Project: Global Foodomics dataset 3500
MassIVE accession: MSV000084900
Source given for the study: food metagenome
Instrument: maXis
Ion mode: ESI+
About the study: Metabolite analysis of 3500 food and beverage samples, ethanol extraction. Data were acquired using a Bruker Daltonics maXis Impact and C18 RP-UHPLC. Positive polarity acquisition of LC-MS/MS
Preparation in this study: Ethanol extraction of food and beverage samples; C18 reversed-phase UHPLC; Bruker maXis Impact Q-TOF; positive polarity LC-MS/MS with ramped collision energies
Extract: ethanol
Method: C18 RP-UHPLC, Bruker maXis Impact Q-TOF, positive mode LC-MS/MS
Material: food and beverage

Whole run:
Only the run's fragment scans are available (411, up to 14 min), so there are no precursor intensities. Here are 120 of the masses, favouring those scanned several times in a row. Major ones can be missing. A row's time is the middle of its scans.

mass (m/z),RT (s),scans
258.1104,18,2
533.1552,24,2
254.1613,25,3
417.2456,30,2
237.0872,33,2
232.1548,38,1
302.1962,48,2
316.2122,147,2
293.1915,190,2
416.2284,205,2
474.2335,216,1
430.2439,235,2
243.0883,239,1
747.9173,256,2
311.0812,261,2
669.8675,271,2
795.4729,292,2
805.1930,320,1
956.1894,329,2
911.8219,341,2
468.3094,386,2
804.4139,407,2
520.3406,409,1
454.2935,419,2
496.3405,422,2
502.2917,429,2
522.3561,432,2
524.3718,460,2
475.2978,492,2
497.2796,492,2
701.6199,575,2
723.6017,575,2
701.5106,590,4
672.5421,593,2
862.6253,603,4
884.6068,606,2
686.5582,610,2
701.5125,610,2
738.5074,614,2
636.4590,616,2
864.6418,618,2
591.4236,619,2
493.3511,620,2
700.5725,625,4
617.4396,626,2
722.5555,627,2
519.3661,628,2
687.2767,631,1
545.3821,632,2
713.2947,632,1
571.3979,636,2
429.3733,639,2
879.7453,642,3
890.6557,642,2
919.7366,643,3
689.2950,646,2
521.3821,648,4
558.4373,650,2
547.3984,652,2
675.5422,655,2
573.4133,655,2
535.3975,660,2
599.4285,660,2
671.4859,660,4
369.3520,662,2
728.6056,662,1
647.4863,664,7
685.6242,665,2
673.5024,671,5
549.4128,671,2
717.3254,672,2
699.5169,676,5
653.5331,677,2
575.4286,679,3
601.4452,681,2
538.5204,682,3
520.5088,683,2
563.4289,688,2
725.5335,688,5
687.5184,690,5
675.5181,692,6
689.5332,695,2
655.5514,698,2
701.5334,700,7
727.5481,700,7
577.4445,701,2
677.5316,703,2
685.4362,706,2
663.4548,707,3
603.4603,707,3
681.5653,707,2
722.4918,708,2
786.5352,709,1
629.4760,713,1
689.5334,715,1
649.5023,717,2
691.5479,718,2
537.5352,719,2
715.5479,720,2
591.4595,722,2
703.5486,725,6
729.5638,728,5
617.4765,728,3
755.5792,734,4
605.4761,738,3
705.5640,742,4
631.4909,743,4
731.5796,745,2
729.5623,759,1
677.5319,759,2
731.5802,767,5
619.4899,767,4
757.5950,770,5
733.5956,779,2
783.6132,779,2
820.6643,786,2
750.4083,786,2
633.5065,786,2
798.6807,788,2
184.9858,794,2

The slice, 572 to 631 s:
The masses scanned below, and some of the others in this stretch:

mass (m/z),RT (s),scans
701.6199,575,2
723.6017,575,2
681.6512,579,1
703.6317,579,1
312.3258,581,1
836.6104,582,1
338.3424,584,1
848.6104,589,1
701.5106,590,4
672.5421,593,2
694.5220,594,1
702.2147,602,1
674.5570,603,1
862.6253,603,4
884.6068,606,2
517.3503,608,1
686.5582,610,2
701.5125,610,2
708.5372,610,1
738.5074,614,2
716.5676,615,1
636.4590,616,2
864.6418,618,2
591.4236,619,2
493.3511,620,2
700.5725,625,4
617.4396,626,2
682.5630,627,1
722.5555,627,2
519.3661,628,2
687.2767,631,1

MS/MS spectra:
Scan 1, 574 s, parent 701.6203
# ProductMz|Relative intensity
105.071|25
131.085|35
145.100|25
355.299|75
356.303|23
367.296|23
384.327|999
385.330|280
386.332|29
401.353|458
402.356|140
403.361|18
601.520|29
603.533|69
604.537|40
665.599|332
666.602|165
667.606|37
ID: Best ion formula, uncertain: C44H81N2O4+. Likely class: Fatty Acyls.
Candidates for C44H80N2O4 [M+H]+, with the chance of each: CCCCCCC(O)CCCCCCCCCCC(=O)NCc1cccc(CNC(=O)CCCCCCCCCCC(O)CCCCCC)c1: 0.28; CCCCCCC(O)CCCCCCCCCCC(=O)NCc1ccc(CNC(=O)CCCCCCCCCCC(O)CCCCCC)cc1: 0.17; CCCCCCCC(O)CCCCCCCCCC(=O)NCc1cccc(CNC(=O)CCCCCCCCCC(O)CCCCCCC)c1: 0.03; none of these: 0.52
Peaks: 355.299: C25H39O+; 384.327: C26H42NO+; 401.353: C26H45N2O+; 665.599: C44H77N2O2+

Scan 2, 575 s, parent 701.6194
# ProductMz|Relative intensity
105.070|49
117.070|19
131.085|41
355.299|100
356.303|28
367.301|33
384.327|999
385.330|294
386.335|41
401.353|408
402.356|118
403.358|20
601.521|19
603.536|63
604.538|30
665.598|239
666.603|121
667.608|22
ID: Best ion formula, uncertain: C44H81N2O4+. Likely class: Fatty Acyls.
Candidates for C44H80N2O4 [M+H]+, with the chance of each: CCCCCCC(O)CCCCCCCCCCC(=O)NCc1cccc(CNC(=O)CCCCCCCCCCC(O)CCCCCC)c1: 0.28; CCCCCCC(O)CCCCCCCCCCC(=O)NCc1ccc(CNC(=O)CCCCCCCCCCC(O)CCCCCC)cc1: 0.17; CCCCCCCC(O)CCCCCCCCCC(=O)NCc1cccc(CNC(=O)CCCCCCCCCC(O)CCCCCCC)c1: 0.03; none of these: 0.52
Peaks: 105.070: C8H9+; 131.085: C10H11+; 355.299: C25H39O+; 384.327: C26H42NO+; 401.353: C26H45N2O+; 603.536: C39H71O4+; 665.598: C44H77N2O2+

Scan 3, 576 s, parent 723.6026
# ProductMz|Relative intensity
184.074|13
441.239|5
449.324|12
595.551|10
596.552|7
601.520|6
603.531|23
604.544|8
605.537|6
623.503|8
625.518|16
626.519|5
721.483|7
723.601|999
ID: Ranked ion formulas (unconfirmed): C39H84N2O7P+ 0.12. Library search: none.

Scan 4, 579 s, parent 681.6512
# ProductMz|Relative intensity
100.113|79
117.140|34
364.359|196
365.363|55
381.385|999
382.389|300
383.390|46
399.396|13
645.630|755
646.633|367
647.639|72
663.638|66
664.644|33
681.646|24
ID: Tentatively CCCCCCC(O)CCCCCCCCCCC(=O)NCCCCCCNC(=O)CCCCCCCCCCC(O)CCCCCC or a related isomer (C42H84N2O4, [M+H]+). Likely class: Fatty Acyls.
Peaks: 100.113: C6H14N+; 364.359: C24H46NO+; 381.385: C24H49N2O+; 645.630: C42H81N2O2+; 681.646: C42H85N2O4+ precursor

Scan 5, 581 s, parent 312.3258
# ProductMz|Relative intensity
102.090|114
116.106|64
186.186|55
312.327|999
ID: Best ion formula, uncertain: C20H42NO+.

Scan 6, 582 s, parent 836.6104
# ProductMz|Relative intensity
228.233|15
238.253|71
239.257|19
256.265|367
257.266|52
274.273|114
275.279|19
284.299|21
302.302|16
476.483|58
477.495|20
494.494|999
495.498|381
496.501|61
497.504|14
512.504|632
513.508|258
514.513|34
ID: Likely the lipid Hex2Cer 32:0;O2 (C44H85NO13, [M+H]+).
Peaks: 238.253: C16H32N+; 256.265: C16H34NO+; 476.483: C32H62NO+; 494.494: C32H64NO2+; 512.504: C32H66NO3+

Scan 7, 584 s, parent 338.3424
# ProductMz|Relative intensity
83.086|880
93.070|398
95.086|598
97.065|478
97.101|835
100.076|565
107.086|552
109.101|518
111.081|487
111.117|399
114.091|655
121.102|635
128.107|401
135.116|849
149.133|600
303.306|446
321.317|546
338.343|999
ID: C22H44NO+; most likely C22H43NO as [M+H]+. No structure assigned. Likely class: Fatty Acyls.
Peaks: 83.086: C6H11+; 93.070: C7H9+; 95.086: C7H11+; 97.065: C6H9O+; 97.101: C7H13+; 100.076: C5H10NO+; 107.086: C8H11+; 109.101: C8H13+; 111.081: C7H11O+; 111.117: C8H15+; 114.091: C6H12NO+; 121.102: C9H13+; 128.107: C7H14NO+; 135.116: C10H15+; 149.133: C11H17+; 303.306: C22H39+; 338.343: C22H44NO+ precursor

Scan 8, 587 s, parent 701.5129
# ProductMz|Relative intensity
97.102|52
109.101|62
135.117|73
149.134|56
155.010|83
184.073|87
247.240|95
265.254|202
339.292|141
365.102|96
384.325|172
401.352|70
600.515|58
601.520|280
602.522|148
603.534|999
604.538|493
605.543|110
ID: Composition C39H74O8P+; not identified further.

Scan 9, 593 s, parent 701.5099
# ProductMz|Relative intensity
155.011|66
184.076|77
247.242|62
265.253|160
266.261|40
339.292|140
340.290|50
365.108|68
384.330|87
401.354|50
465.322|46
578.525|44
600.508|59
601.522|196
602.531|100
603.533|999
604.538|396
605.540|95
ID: Composition C39H74O8P+; not identified further.

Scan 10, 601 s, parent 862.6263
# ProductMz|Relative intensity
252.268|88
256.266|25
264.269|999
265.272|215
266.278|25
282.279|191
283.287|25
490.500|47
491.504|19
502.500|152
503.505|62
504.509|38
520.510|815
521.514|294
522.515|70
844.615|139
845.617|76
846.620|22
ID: [M+H]+ of Hex2Cer 18:1;O2/16:0, C46H87NO13; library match, given at the level the spectrum supports. Compound class: dihexosylceramide.
Peaks: 252.268: C17H34N+; 264.269: C18H34N+; 282.279: C18H36NO+; 490.500: C33H64NO+; 502.500: C34H64NO+; 520.510: C34H66NO2+; 844.615: C46H86NO12+

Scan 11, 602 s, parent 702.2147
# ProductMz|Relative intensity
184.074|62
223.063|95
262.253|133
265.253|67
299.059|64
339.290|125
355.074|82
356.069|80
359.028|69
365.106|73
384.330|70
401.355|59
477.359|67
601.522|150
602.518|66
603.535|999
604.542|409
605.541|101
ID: Likely siloxane background ion. A better scan would help confirm this.

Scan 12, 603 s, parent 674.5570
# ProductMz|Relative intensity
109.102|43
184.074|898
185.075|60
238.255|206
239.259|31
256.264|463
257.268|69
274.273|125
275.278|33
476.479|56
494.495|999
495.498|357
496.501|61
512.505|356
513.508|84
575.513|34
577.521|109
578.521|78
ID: Losses from the precursor: C6H10O5 to 512.505, C6H12O6 to 494.495. No confident formula. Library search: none.

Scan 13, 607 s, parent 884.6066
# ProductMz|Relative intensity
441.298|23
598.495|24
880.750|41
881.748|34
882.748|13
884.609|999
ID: Comes out with scan 10, and together they fit one molecule, C46H87NO13, as [M+H]+ there and [M+Na]+ here. That would make the ion C46H87NNaO13+.

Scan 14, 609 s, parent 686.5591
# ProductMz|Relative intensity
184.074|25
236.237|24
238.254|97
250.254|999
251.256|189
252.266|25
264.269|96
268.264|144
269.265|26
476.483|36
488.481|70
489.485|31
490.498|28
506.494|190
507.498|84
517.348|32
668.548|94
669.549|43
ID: Tentatively the lipid HexCer 33:1;O2 (C39H75NO8, [M+H]+).
Peaks: 238.254: C16H32N+; 250.254: C17H32N+; 264.269: C18H34N+; 268.264: C17H34NO+; 506.494: C33H64NO2+; 668.548: C39H74NO7+

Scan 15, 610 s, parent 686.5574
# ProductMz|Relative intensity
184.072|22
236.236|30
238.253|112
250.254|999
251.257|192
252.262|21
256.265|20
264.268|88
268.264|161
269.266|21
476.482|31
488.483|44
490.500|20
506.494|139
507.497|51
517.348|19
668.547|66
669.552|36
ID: Tentatively the lipid HexCer 33:1;O2 (C39H75NO8, [M+H]+).
Peaks: 238.253: C16H32N+; 250.254: C17H32N+; 264.268: C18H34N+; 268.264: C17H34NO+; 488.483: C33H62NO+; 506.494: C33H64NO2+; 668.547: C39H74NO7+

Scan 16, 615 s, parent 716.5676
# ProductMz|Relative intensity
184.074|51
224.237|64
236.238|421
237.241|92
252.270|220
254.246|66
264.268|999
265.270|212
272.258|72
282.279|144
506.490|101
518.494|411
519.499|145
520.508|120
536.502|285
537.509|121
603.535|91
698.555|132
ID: C40H78NO9+; most likely C40H77NO9 as [M+H]+. No structure assigned.
Peaks: 224.237: C15H30N+; 236.238: C16H30N+; 264.268: C18H34N+; 272.258: C16H34NO2+; 282.279: C18H36NO+; 518.494: C34H64NO2+; 603.535: C39H71O4+; 698.555: C40H76NO8+

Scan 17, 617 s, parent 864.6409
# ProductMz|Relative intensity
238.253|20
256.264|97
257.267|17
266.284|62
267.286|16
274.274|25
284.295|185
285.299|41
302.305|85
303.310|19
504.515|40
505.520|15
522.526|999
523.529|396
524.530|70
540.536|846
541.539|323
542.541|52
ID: Tentatively the lipid Hex2Cer 34:0;O2 (C46H89NO13, [M+H]+).
Peaks: 256.264: C16H34NO+; 266.284: C18H36N+; 284.295: C18H38NO+; 302.305: C18H40NO2+; 504.515: C34H66NO+; 522.526: C34H68NO2+; 540.536: C34H70NO3+

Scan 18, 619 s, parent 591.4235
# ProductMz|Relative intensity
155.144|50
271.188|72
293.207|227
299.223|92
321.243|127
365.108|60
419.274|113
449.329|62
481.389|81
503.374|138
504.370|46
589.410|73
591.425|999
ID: C33H60NaO7+; most likely C33H60O7 as [M+Na]+. No structure assigned.

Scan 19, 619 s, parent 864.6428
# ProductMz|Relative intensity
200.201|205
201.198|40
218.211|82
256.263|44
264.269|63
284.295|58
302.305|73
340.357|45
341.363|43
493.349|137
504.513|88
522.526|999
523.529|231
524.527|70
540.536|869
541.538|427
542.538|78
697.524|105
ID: Tentatively the lipid Hex2Cer 34:0;O2 (C46H89NO13, [M+H]+).
Peaks: 200.201: C12H26NO+; 218.211: C12H28NO2+; 256.263: C16H34NO+; 264.269: C18H34N+; 284.295: C18H38NO+; 302.305: C18H40NO2+; 504.513: C34H66NO+; 522.526: C34H68NO2+; 540.536: C34H70NO3+

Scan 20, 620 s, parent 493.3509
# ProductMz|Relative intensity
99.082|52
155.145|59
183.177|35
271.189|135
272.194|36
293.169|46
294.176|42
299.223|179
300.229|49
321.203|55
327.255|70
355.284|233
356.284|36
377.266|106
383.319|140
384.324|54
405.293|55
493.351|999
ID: Best ion formula, uncertain: C27H50NaO6+. A better scan would help confirm this.

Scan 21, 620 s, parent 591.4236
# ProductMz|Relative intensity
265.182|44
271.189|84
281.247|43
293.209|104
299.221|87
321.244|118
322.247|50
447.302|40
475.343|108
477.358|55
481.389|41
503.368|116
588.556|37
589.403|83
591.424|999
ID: C33H60NaO7+; most likely C33H60O7 as [M+Na]+. No structure assigned.
Peaks: 271.189: C13H28NaO4+; 281.247: C16H34NaO2+; 293.209: C16H30NaO3+; 299.221: C15H32NaO4+; 321.244: C20H33O3+; 477.358: C29H49O5+; 591.424: C33H60NaO7+ precursor

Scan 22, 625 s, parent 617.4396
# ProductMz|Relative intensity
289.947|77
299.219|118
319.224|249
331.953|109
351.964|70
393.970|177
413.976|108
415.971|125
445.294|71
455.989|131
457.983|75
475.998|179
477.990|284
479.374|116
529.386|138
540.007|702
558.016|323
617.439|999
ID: Best ion formula, uncertain: C35H62NaO7+. Some main peaks are unassigned, so the spectrum may be mixed.

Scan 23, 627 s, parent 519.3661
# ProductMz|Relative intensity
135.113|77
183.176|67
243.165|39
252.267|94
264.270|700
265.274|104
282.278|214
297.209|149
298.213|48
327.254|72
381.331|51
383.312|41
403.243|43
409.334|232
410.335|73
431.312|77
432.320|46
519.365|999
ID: Composition C29H52NaO6+; not identified further. A better scan would help confirm this.

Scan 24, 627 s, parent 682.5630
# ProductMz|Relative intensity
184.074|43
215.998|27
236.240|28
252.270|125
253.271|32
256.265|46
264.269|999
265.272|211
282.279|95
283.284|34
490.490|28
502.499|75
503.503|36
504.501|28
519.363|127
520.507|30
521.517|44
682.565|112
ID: Likely the lipid HexCer 34:1;O2 (C40H77NO8, [M+H-H2O]+).
Peaks: 252.270: C17H34N+; 264.269: C18H34N+; 282.279: C18H36NO+; 502.499: C34H64NO+; 682.565: C40H76NO7+ precursor

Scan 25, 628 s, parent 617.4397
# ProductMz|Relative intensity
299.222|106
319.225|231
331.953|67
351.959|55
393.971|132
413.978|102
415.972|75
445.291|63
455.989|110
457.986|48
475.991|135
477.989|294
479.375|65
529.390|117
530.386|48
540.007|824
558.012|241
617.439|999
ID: Best ion formula, uncertain: C35H62NaO7+. Some main peaks are unassigned, so the spectrum may be mixed.

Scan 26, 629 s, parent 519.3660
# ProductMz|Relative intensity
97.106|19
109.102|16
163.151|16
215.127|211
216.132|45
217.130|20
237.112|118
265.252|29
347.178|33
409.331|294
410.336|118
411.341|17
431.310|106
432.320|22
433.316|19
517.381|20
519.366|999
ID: Best ion formula, uncertain: C29H52NaO6+.

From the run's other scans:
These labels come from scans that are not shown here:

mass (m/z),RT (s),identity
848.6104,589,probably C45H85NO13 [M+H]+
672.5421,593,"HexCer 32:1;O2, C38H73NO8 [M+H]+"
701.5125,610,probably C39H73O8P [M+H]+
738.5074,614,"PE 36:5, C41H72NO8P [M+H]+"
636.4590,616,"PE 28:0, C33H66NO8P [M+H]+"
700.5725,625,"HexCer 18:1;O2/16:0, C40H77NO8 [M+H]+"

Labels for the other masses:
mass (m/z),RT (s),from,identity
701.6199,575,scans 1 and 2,tentatively C44H81N2O4+
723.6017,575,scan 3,unknown
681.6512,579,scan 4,"tentatively CCCCCCC(O)CCCCCCCCCCC(=O)NCCCCCCNC(=O)CCCCCCCCCCC(O)CCCCCC or an isomer, C42H84N2O4 [M+H]+, usually a lab contaminant"
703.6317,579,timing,"probably [M+Na]+ of the molecule that gives 681.6512 (C42H84N2O4), usually a lab contaminant"
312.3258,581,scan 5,tentatively C20H42NO+
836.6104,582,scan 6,"likely Hex2Cer 32:0;O2, C44H85NO13 [M+H]+"
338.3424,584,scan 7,probably C22H43NO [M+H]+
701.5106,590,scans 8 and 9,probably C39H74O8P+
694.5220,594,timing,probably [M+Na]+ of the molecule that gives 672.5421 (HexCer 32:1;O2)
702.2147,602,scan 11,probably a siloxane background ion
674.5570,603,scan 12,unknown
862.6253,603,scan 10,"putatively Hex2Cer 18:1;O2/16:0, C46H87NO13 [M+H]+"
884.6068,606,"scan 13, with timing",probably [M+Na]+ of the molecule that gives 862.6253 (putatively Hex2Cer 18:1;O2/16:0)
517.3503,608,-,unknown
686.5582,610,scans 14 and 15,"tentatively HexCer 33:1;O2, C39H75NO8 [M+H]+"
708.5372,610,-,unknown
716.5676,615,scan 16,probably C40H77NO9 [M+H]+
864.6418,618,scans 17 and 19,"tentatively Hex2Cer 34:0;O2, C46H89NO13 [M+H]+"
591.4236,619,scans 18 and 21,probably C33H60O7 [M+Na]+
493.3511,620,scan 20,tentatively C27H50NaO6+
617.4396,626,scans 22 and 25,tentatively C35H62NaO7+ (the spectrum may be mixed)
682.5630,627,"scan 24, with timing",probably [M+H-H2O]+ of the molecule that gives 700.5725 (HexCer 18:1;O2/16:0)
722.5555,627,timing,probably [M+Na]+ of the molecule that gives 700.5725 (HexCer 18:1;O2/16:0)
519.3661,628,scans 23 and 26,probably C29H52NaO6+
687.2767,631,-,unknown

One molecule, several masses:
- At 579 s, 2 masses probably come from one molecule, tentatively CCCCCCC(O)CCCCCCCCCCC(=O)NCCCCCCNC(=O)CCCCCCCCCCC(O)CCCCCC or an isomer (C42H84N2O4), usually a lab contaminant: 681.6512 [M+H]+ and 703.6317 [M+Na]+.
- At 593 s, 2 masses probably come from one molecule, HexCer 32:1;O2 (C38H73NO8): 672.5421 [M+H]+ and 694.5220 [M+Na]+.
- At 603 s, 2 masses probably come from one molecule, putatively Hex2Cer 18:1;O2/16:0 (C46H87NO13): 862.6253 [M+H]+ and 884.6068 [M+Na]+.
- At 625 s, 3 masses probably come from one molecule, HexCer 18:1;O2/16:0 (C40H77NO8): 700.5725 [M+H]+, 722.5555 [M+Na]+ and 682.5630 [M+H-H2O]+.